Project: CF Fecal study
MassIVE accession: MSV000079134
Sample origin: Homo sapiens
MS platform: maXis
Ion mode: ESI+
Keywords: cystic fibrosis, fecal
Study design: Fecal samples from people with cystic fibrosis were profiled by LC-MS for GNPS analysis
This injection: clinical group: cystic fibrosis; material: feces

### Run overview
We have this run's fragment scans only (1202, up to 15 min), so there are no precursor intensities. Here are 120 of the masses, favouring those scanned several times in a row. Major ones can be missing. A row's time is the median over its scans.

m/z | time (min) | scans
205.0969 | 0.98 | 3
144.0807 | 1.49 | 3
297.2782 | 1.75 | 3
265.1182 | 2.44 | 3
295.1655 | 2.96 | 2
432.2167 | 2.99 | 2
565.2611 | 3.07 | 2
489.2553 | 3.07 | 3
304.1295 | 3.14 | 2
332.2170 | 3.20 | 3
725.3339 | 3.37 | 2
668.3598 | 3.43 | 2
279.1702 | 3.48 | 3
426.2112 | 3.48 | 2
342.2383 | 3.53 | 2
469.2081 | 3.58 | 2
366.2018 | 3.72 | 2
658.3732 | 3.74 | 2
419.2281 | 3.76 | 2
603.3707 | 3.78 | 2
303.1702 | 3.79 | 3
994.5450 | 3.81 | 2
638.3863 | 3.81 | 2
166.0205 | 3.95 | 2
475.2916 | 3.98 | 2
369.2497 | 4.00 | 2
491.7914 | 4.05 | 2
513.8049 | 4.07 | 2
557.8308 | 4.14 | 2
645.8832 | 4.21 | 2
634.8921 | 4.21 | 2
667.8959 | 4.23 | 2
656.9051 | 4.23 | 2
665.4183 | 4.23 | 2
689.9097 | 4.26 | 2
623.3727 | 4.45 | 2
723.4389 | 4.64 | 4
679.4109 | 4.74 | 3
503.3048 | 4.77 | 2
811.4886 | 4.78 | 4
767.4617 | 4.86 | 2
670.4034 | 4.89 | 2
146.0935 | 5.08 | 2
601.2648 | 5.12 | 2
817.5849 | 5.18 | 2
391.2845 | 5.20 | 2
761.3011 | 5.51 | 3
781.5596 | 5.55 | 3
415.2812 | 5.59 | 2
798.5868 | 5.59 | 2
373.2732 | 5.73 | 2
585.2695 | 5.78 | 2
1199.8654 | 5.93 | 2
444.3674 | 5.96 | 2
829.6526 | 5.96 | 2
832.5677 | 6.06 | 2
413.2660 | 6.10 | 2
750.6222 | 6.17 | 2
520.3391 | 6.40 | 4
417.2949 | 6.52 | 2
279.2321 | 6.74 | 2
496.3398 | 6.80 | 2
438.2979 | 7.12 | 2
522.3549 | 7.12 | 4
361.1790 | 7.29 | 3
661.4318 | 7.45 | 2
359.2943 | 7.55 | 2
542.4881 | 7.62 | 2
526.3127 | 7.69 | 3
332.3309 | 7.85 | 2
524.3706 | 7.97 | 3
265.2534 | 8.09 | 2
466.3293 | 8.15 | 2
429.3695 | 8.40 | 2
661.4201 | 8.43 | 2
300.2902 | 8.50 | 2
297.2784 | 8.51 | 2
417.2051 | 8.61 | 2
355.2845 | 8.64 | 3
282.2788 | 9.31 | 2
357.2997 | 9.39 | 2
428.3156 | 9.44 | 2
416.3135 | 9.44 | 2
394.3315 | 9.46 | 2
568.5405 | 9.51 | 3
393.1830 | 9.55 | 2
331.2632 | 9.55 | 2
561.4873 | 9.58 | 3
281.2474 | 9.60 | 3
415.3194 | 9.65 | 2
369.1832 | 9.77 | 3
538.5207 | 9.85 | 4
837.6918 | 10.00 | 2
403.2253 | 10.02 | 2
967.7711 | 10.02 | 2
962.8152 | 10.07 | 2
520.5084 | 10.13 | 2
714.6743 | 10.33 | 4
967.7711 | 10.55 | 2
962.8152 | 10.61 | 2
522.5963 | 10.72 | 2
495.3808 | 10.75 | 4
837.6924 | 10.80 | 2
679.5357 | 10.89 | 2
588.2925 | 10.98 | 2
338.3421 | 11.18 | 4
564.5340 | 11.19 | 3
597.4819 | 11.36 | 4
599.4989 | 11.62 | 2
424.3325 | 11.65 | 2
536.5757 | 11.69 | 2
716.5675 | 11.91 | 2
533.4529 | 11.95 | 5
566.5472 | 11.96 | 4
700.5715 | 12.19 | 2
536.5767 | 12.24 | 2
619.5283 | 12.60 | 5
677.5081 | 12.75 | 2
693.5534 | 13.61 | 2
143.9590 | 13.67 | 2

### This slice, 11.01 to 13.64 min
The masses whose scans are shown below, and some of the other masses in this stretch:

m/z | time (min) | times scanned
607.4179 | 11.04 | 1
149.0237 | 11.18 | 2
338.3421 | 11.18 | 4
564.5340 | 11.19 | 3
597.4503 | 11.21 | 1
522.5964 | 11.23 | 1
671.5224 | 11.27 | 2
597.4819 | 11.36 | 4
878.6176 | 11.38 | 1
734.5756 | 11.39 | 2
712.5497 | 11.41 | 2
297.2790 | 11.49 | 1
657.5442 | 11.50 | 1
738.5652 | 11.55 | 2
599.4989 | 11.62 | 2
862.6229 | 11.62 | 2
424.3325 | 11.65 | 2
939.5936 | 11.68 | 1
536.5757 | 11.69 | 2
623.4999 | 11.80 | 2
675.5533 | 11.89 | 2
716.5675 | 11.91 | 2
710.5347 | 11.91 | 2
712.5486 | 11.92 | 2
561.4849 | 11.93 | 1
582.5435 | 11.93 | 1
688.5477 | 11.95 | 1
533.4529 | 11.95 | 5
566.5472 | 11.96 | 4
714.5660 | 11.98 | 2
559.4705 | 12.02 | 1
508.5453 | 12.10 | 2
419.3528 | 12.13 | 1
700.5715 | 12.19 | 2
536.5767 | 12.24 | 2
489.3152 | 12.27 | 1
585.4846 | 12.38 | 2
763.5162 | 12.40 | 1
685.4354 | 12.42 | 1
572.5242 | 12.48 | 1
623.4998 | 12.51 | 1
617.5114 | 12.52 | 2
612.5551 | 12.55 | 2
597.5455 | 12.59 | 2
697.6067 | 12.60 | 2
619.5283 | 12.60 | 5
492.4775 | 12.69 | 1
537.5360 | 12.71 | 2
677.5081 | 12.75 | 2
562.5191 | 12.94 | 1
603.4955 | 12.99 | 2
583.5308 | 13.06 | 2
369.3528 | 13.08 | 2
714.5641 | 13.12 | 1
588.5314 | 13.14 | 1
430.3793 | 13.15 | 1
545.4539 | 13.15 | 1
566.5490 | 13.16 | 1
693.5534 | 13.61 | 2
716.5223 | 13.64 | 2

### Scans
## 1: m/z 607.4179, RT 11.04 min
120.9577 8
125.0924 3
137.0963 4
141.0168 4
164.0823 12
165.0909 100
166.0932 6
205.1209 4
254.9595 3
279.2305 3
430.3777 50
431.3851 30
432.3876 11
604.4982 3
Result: C35H59O8+; most likely C35H58O8 as [M+H]+. No structure assigned. Class: Prenol lipids.
Peak assignments:
430.3777 = C29H50O2+•
205.1209 = C13H17O2+
165.0909 = C10H13O2+
164.0823 = C10H12O2+•
Candidates for C35H58O8 [M+H]+, with the chance of each:
Cc1c(C)c2c(c(C)c1OC1OC(C(=O)O)C(O)C(O)C1O)CCC(C)(CCCC(C)CCCC(C)CCCC(C)C)O2 (in silico), p=0.19
none of these, p=0.81

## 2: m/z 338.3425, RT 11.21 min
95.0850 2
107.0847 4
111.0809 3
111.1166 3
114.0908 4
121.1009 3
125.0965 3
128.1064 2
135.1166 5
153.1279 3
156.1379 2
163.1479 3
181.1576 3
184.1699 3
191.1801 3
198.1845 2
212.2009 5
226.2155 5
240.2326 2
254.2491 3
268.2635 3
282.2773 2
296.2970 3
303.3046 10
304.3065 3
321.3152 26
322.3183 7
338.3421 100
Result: C22H43NO, [M+H]+: FA 22:1 amide or an isomer (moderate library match). (fatty acid amide).
Peak assignments:
338.3421 = C22H44NO+ precursor
321.3152 = C22H41O+ (loss of NH3)
303.3046 = C22H39+ (loss of H2O + NH3)
282.2773 = C18H36NO+ (loss of C4H8)
268.2635 = C17H34NO+ (loss of C5H10)
254.2491 = C16H32NO+ (loss of C6H12)
240.2326 = C15H30NO+ (loss of C7H14)
226.2155 = C14H28NO+ (loss of C8H16)
212.2009 = C13H26NO+ (loss of C9H18)
198.1845 = C12H24NO+ (loss of C10H20)
184.1699 = C11H22NO+ (loss of C11H22)
181.1576 = C12H21O+ (loss of C10H23N)
163.1479 = C12H19+
156.1379 = C9H18NO+ (loss of C13H26)
153.1279 = C10H17O+ (loss of C12H27N)
135.1166 = C10H15+
128.1064 = C7H14NO+
121.1009 = C9H13+
114.0908 = C6H12NO+
111.1166 = C8H15+

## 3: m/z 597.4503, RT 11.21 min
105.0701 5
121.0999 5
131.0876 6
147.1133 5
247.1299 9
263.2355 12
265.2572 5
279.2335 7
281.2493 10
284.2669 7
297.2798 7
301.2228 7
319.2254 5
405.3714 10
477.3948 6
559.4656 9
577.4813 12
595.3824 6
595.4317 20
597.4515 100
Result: Tentative composition C36H62NaO5+. Another ion of the same compound would help confirm this.

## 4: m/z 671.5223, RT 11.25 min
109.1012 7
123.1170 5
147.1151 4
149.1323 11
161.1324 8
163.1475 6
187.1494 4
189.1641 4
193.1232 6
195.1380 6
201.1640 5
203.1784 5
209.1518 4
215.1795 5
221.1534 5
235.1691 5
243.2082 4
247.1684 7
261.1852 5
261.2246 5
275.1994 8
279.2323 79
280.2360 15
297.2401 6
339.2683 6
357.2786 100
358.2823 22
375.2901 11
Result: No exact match. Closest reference: *OC1CCC2(C)C(C1)CC(O)C1C2CC(O)C2(C)C(C(C)CCC(=O)O)CCC12 with * = one 18:3 acyl chain ([M+H]+ 669.5089), shifted by +2.0157 (+H2). Likely C42H70O6, observed as [M+H]+. Likely change: two more hydrogens (a reduced form). Treat the relationship as a lead only.
Peak assignments:
375.2901 = C24H39O3+
357.2786 = C24H37O2+
339.2683 = C24H35O+
279.2323 = C18H31O2+
275.1994 = C18H27O2+
261.1852 = C17H25O2+
247.1684 = C16H23O2+
221.1534 = C14H21O2+
215.1795 = C16H23+
201.1640 = C15H21+
195.1380 = C12H19O2+
189.1641 = C14H21+
163.1475 = C12H19+
161.1324 = C12H17+
149.1323 = C11H17+

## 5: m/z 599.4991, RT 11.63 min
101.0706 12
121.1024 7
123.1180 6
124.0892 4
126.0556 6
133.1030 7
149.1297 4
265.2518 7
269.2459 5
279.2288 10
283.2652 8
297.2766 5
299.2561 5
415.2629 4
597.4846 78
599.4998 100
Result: Composition C37H68NaO4+; not identified further. A better scan would help confirm this.

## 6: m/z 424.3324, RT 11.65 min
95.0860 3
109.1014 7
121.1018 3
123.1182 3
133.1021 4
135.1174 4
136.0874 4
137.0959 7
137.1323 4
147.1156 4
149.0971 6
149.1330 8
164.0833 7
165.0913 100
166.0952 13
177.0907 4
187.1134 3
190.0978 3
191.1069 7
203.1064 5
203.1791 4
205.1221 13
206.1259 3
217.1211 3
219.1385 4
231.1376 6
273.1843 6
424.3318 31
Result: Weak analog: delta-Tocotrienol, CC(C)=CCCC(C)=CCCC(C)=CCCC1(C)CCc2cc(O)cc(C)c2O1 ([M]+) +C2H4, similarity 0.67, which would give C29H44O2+. Low-mass fragments fit 149.1330 C11H17+, 109.1014 C8H13+.

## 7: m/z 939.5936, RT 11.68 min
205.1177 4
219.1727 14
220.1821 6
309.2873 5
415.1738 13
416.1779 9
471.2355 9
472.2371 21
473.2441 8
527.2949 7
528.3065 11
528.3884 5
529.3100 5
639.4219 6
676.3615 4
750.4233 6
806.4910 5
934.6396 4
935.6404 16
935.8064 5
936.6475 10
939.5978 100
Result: Tentatively CC(C)(C)c1cc(CCC(=O)OCC(CO)(COC(=O)CCc2cc(C(C)(C)C)c(O)c(C(C)(C)C)c2)COC(=O)CCc2cc(C(C)(C)C)c(O)c(C(C)(C)C)c2)cc(C(C)(C)C)c1O or a related isomer (C56H84O10, [M+Na]+).
Peak assignments:
939.5978 = C56H84NaO10+ precursor
527.2949 = C29H44NaO7+
473.2441 = C32H34NaO2+
220.1821 = C15H24O+•
219.1727 = C13H24NaO+
Candidates for C56H84O10 [M+Na]+, with the chance of each:
CC(C)(C)c1cc(CCC(=O)OCC(CO)(COC(=O)CCc2cc(C(C)(C)C)c(O)c(C(C)(C)C)c2)COC(=O)CCc2cc(C(C)(C)C)c(O)c(C(C)(C)C)c2)cc(C(C)(C)C)c1O, p=0.43
COCC(COC(=O)CCc1cc(C(C)C)c(O)c(C(C)(C)C)c1)(COC(=O)CCc1cc(C(C)(C)C)c(O)c(C(C)(C)C)c1)COC(=O)CCc1cc(C(C)(C)C)c(O)c(C(C)(C)C)c1, p=0.08
none of these, p=0.49

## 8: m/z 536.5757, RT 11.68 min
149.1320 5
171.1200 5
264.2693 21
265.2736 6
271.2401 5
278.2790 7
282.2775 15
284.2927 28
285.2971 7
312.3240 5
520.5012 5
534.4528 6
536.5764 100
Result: Tentative composition C36H74NO+. A better scan would help confirm this.

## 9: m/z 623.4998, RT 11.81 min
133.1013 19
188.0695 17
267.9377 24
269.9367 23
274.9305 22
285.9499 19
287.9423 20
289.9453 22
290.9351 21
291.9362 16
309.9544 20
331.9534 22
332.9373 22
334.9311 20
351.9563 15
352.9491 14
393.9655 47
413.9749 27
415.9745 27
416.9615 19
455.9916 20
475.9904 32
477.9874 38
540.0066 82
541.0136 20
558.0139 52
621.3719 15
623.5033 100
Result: Low-mass fragments fit 133.1013 C10H13+.

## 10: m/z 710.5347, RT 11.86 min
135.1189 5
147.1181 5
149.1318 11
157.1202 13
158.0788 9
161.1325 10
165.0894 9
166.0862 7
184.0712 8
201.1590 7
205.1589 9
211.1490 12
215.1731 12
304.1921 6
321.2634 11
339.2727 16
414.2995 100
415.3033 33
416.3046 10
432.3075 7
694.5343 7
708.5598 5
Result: Tentative composition C44H72NO6+.
Peak assignments:
414.2995 = C26H40NO3+
321.2634 = C17H37O5+
304.1921 = C18H26NO3+
211.1490 = C16H19+
205.1589 = C14H21O+
166.0862 = C9H12NO2+
161.1325 = C12H17+
149.1318 = C11H17+
Candidates for C44H71NO6 [M+H]+, with the chance of each:
CCC=CCC=CCC=CCCCCCCCC(=O)OC1CCC2(C)C(CCC3C2CC(O)C2(C)C(C(C)CCC(=O)NCC(=O)O)CCC32)C1, p=0.25
none of these, p=0.75

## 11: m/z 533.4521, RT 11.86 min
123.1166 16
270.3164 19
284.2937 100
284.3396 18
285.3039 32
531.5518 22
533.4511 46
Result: Tentative composition C32H62NaO4+. Another ion of the same compound would help confirm this. Some main peaks are unassigned, so the spectrum may be mixed.

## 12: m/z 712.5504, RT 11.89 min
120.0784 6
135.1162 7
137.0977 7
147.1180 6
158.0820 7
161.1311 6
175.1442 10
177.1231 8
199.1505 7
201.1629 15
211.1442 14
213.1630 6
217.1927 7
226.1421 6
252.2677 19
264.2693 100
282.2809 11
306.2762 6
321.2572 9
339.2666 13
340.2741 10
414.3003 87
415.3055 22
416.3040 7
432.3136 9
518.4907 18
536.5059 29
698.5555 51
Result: C44H74NO6+; most likely C44H73NO6 as [M+H]+. No structure assigned.
Peak assignments:
536.5059 = C34H66NO3+ (loss of C10H8O3)
518.4907 = C34H64NO2+ (loss of C10H10O4)
414.3003 = C26H40NO3+
339.2666 = C24H35O+
321.2572 = C24H33+
264.2693 = C18H34N+
252.2677 = C17H34N+
213.1630 = C16H21+
201.1629 = C15H21+
158.0820 = C7H12NO3+
135.1162 = C10H15+
Candidates for C44H73NO6 [M+H]+, with the chance of each:
CCCCCC=CCC=CCCCCCCCC(=O)OC1CCC2(C)C(CCC3C2CC(O)C2(C)C(C(C)CCC(=O)NCC(=O)O)CCC32)C1, p=0.47
CCCCCC=CCC=CCCCCCCCC(=O)OC1CCC2(C)C(C1)CC(O)C1C2CCC2(C)C(C(C)CCC(=O)NCC(=O)O)CCC12 (in silico), p=0.05
none of these, p=0.48

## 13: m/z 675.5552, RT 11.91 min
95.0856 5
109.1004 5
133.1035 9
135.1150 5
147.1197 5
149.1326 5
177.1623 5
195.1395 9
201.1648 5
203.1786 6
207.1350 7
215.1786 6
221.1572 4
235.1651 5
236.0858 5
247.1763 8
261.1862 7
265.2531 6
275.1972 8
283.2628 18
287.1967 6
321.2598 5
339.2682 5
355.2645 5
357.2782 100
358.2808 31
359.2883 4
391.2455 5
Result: C42H75O6+; most likely C42H74O6 as [M+H]+. No structure assigned. Class: Steroids and steroid derivatives.
Peak assignments:
391.2455 = C23H35O5+
357.2782 = C24H37O2+
355.2645 = C24H35O2+
339.2682 = C24H35O+
283.2628 = C18H35O2+
265.2531 = C18H33O+
261.1862 = C17H25O2+
215.1786 = C16H23+
203.1786 = C15H23+
201.1648 = C15H21+
149.1326 = C11H17+
109.1004 = C8H13+
95.0856 = C7H11+
Candidates for C42H74O6 [M+H]+, with the chance of each:
CCCCCCC(O)CCCCCCCCCCC(=O)OC1CCC2(C)C(CCC3C2CC(O)C2(C)C(C(C)CCC(=O)O)CCC32)C1 (in silico), p=0.08
CCCCCCC(O)CCCCCCCCCCC(=O)OC1CCC2(C)C(C1)CC(O)C1C2CCC2(C)C(C(C)CCC(=O)O)CCC12 (in silico), p=0.06
none of these, p=0.86

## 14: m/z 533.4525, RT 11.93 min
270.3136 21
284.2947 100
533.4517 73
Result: Composition C32H62NaO4+; not identified further. Another ion of the same compound would help confirm this. Some main peaks are unassigned, so the spectrum may be mixed.

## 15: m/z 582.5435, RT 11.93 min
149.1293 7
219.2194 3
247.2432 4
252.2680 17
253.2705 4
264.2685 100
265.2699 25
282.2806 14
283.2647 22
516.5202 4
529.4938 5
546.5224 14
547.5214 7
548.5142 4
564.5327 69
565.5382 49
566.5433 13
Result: C36H72NO4+; most likely C36H71NO4 as [M+H]+. No structure assigned. Class: Sphingolipids.
Peak assignments:
564.5327 = C36H70NO3+ (loss of H2O)
546.5224 = C36H68NO2+ (loss of 2 H2O)
283.2647 = C18H35O2+
282.2806 = C18H36NO+
264.2685 = C18H34N+
252.2680 = C17H34N+
247.2432 = C18H31+

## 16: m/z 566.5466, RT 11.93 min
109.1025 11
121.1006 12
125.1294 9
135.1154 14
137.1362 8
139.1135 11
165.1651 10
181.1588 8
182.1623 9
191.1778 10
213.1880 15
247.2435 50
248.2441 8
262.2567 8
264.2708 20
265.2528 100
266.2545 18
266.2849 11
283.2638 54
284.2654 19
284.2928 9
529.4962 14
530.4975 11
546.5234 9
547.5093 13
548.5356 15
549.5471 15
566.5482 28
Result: Tentative composition C36H72NO3+. A better scan would help confirm this.

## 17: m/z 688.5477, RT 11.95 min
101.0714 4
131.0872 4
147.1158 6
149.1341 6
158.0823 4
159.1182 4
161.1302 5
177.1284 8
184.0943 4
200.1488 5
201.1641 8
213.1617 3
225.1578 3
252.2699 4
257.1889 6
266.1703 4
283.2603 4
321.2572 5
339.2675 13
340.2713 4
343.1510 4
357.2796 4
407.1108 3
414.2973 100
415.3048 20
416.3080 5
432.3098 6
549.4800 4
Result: Composition C42H74NO6+; not identified further. Class: Steroids and steroid derivatives.
Peak assignments:
432.3098 = C26H42NO4+
415.3048 = C23H43O6+
339.2675 = C24H35O+
321.2572 = C24H33+
257.1889 = C18H25O+
252.2699 = C17H34N+
201.1641 = C15H21+
177.1284 = C12H17O+
147.1158 = C11H15+

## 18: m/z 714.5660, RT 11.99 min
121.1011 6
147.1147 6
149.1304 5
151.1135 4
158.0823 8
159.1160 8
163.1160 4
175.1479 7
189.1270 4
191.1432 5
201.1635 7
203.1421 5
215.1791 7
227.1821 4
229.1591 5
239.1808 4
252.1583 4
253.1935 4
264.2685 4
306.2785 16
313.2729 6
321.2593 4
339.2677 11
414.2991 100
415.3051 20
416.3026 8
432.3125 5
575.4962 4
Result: C44H76NO6+; most likely C44H75NO6 as [M+H]+. No structure assigned. Class: Steroids and steroid derivatives.
Peak assignments:
432.3125 = C26H42NO4+
414.2991 = C26H40NO3+
339.2677 = C24H35O+
321.2593 = C24H33+
313.2729 = C19H37O3+
306.2785 = C20H36NO+
253.1935 = C19H25+
252.1583 = C14H22NO3+
229.1591 = C16H21O+
215.1791 = C16H23+
203.1421 = C14H19O+
201.1635 = C15H21+
191.1432 = C13H19O+
189.1270 = C13H17O+
175.1479 = C13H19+
159.1160 = C12H15+
121.1011 = C9H13+
Candidates for C44H75NO6 [M+H]+, with the chance of each:
CCCCCCCCC=CCCCCCCCC(=O)OC1CCC2(C)C(CCC3C2CC(O)C2(C)C(C(C)CCC(=O)NCC(=O)O)CCC32)C1 (in silico), p=0.10
CCCCCCCCC=CCCCCCCCC(=O)OC1CC2C(CCC3CC(O)CCC32C)C2CCC(C(C)CCC(=O)NCC(=O)O)C12C (in silico), p=0.03
none of these, p=0.87

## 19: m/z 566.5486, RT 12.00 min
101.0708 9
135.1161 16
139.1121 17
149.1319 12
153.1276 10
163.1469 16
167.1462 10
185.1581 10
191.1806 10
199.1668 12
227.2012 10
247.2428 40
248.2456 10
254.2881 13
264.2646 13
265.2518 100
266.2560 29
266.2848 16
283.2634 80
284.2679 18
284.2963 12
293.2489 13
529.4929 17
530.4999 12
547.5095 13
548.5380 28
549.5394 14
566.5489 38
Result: C36H72NO3+; most likely C36H71NO3 as [M+H]+. No structure assigned. Class: Sphingolipids. A better scan would help confirm this.
Peak assignments:
566.5489 = C36H72NO3+ precursor
548.5380 = C36H70NO2+ (loss of H2O)
293.2489 = C19H33O2+
284.2963 = C18H38NO+
283.2634 = C18H35O2+
266.2848 = C18H36N+
265.2518 = C18H33O+
247.2428 = C18H31+
227.2012 = C14H27O2+
153.1276 = C10H17O+
149.1319 = C11H17+
139.1121 = C9H15O+
135.1161 = C10H15+

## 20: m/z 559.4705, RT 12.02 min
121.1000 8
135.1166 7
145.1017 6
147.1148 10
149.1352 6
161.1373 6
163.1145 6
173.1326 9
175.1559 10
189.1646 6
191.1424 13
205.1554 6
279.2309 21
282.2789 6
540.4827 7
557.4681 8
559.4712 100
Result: Tentative composition C36H63O4+.

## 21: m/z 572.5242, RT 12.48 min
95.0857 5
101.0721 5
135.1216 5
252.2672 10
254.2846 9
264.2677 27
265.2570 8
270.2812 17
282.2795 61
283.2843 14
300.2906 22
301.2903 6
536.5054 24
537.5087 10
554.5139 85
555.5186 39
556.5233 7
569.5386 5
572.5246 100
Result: C34H70NO5+; most likely C34H69NO5 as [M+H]+. No structure assigned.
Peak assignments:
572.5246 = C34H70NO5+ precursor
554.5139 = C34H68NO4+ (loss of H2O)
536.5054 = C34H66NO3+ (loss of 2 H2O)
301.2903 = C22H37+
300.2906 = C18H38NO2+
282.2795 = C18H36NO+
264.2677 = C18H34N+
254.2846 = C17H36N+
252.2672 = C17H34N+
95.0857 = C7H11+

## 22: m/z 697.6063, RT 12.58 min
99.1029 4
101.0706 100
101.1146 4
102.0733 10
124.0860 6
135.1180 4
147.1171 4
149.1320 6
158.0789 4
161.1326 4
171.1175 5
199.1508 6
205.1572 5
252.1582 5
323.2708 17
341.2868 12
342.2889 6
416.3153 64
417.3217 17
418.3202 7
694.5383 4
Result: Formula candidates: C41H81N2O6+, score 0.10. Low-mass fragments fit 171.1175 C13H15+, 149.1320 C11H17+, 101.0706 C4H9N2O+.

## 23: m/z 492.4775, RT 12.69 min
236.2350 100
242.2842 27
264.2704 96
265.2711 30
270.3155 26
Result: ceramide; Cer 32:1;O2; C32H63NO3; [M+H-H2O]+.
Peak assignments:
270.3155 = C18H40N+
242.2842 = C16H36N+

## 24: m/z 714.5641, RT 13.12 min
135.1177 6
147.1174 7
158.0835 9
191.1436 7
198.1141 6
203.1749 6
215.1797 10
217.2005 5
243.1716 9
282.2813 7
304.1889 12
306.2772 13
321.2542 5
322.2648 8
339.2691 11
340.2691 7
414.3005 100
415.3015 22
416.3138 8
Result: C44H76NO6+; most likely C44H75NO6 as [M+H]+. No structure assigned. Class: Steroids and steroid derivatives.
Peak assignments:
416.3138 = C26H42NO3+
414.3005 = C26H40NO3+
339.2691 = C24H35O+
306.2772 = C20H36NO+
304.1889 = C18H26NO3+
215.1797 = C16H23+
191.1436 = C13H19O+
147.1174 = C11H15+
135.1177 = C10H15+
Candidates for C44H75NO6 [M+H]+, with the chance of each:
CCCCCCCCC=CCCCCCCCC(=O)OC1CCC2(C)C(CCC3C2CC(O)C2(C)C(C(C)CCC(=O)NCC(=O)O)CCC32)C1 (in silico), p=0.10
CCCCCCCCC=CCCCCCCCC(=O)OC1CC2C(CCC3CC(O)CCC32C)C2CCC(C(C)CCC(=O)NCC(=O)O)C12C (in silico), p=0.03
none of these, p=0.87

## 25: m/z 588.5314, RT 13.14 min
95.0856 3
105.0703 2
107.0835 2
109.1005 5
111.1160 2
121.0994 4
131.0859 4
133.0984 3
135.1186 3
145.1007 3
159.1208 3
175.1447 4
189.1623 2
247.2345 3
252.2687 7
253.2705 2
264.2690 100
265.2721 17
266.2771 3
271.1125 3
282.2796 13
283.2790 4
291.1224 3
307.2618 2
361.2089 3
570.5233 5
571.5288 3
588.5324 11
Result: C38H70NO3+; most likely C38H69NO3 as [M+H]+. No structure assigned. Class: Sphingolipids.
Peak assignments:
588.5324 = C38H70NO3+ precursor
570.5233 = C38H68NO2+ (loss of H2O)
282.2796 = C18H36NO+
264.2690 = C18H34N+
252.2687 = C17H34N+
131.0859 = C10H11+
109.1005 = C8H13+

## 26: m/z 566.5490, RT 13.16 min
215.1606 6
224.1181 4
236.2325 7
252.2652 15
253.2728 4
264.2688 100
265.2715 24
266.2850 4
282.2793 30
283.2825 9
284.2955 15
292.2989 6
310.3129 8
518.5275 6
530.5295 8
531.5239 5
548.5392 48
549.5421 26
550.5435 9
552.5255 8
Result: ceramide; Cer 18:1;O2/18:0; C36H71NO3; [M+H]+. Double-bond positions are not determined.
Peak assignments:
548.5392 = C36H70NO2+ (loss of H2O)
530.5295 = C36H68NO+ (loss of 2 H2O)
518.5275 = C35H68NO+ (loss of CH4O2)
292.2989 = C20H38N+
284.2955 = C18H38NO+
282.2793 = C18H36NO+
266.2850 = C18H36N+
264.2688 = C18H34N+

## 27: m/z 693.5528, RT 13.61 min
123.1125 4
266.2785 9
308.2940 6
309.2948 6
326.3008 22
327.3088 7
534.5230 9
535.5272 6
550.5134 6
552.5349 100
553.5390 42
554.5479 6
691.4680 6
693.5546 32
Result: Lipid PE-Cer 35:0;O3 (C37H77N2O7P, [M+H]+); chains and positions are not fixed.
Peak assignments:
693.5546 = C37H78N2O7P+ precursor
554.5479 = C35H72NO3+ (loss of C2H6NO4P)
552.5349 = C35H70NO3+ (loss of C2H8NO4P)
534.5230 = C35H68NO2+
308.2940 = C20H38NO+

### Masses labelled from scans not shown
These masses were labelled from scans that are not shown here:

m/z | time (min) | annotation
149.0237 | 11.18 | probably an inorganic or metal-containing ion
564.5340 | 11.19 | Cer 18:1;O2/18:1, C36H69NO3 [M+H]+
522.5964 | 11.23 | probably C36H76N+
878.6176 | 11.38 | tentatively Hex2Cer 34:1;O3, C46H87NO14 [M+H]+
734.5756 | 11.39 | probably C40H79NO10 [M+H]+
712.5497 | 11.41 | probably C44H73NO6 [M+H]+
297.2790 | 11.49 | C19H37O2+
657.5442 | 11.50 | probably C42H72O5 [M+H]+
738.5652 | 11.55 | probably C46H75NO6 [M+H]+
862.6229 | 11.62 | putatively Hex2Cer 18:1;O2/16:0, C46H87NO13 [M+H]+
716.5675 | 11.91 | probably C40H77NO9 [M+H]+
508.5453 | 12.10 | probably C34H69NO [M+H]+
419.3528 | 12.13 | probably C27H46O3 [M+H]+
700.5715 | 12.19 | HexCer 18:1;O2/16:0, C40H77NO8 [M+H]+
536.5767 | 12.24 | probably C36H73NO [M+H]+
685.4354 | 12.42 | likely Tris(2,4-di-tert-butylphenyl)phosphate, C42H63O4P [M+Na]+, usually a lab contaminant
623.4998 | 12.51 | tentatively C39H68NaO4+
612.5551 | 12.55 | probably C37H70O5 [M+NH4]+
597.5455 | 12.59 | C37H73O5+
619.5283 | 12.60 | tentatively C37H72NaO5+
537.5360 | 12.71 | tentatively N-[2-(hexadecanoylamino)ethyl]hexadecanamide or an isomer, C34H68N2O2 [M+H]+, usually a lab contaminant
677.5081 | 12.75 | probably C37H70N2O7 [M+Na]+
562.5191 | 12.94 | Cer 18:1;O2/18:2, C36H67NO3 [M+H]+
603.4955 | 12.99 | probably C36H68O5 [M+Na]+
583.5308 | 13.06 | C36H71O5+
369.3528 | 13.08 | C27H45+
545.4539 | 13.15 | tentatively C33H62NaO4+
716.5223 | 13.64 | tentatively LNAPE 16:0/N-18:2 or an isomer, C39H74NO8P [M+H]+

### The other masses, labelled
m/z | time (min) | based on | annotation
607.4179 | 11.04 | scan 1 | probably C35H58O8 [M+H]+
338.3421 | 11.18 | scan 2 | tentatively FA 22:1 amide or an isomer, C22H43NO [M+H]+, usually a lab contaminant
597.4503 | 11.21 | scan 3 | tentatively C36H62NaO5+
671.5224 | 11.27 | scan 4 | probably C42H70O6 [M+H]+
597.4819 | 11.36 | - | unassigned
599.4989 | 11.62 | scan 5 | probably C37H68NaO4+
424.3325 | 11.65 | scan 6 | unassigned
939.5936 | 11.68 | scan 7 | tentatively CC(C)(C)c1cc(CCC(=O)OCC(CO)(COC(=O)CCc2cc(C(C)(C)C)c(O)c(C(C)(C)C)c2)COC(=O)CCc2cc(C(C)(C)C)c(O)c(C(C)(C)C)c2)cc(C(C)(C)C)c1O or an isomer, C56H84O10 [M+Na]+, usually a lab contaminant
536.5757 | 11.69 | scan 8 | tentatively C36H74NO+
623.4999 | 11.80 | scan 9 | unassigned
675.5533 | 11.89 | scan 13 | probably C42H74O6 [M+H]+
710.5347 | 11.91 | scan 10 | tentatively C44H72NO6+
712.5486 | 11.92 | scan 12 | probably C44H73NO6 [M+H]+
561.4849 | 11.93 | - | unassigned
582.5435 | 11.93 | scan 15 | probably C36H71NO4 [M+H]+
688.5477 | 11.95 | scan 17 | C42H74NO6+
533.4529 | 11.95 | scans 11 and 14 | tentatively C32H62NaO4+ (the spectrum may be mixed)
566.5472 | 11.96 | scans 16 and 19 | probably C36H71NO3 [M+H]+
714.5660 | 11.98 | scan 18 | probably C44H75NO6 [M+H]+
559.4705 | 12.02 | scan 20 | tentatively C36H63O4+
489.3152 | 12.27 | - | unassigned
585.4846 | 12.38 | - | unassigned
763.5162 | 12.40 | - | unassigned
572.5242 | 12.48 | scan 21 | probably C34H69NO5 [M+H]+
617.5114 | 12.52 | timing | probably [M+Na]+ of the molecule that gives 612.5551 (C37H70O5)
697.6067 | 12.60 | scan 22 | unassigned
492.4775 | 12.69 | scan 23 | Cer 32:1;O2, C32H63NO3 [M+H-H2O]+
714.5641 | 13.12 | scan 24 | probably C44H75NO6 [M+H]+
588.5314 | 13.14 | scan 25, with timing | probably C38H69NO3 [M+H]+, though it may just be [M+Na]+ of the molecule that gives 566.5490 (Cer 18:1;O2/18:0)
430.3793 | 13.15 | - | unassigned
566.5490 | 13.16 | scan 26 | Cer 18:1;O2/18:0, C36H71NO3 [M+H]+
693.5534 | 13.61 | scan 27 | PE-Cer 35:0;O3, C37H77N2O7P [M+H]+

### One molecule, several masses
- At 12.55 min, 2 masses probably come from one molecule, C37H70O5: 612.5551 [M+NH4]+ and 617.5114 [M+Na]+.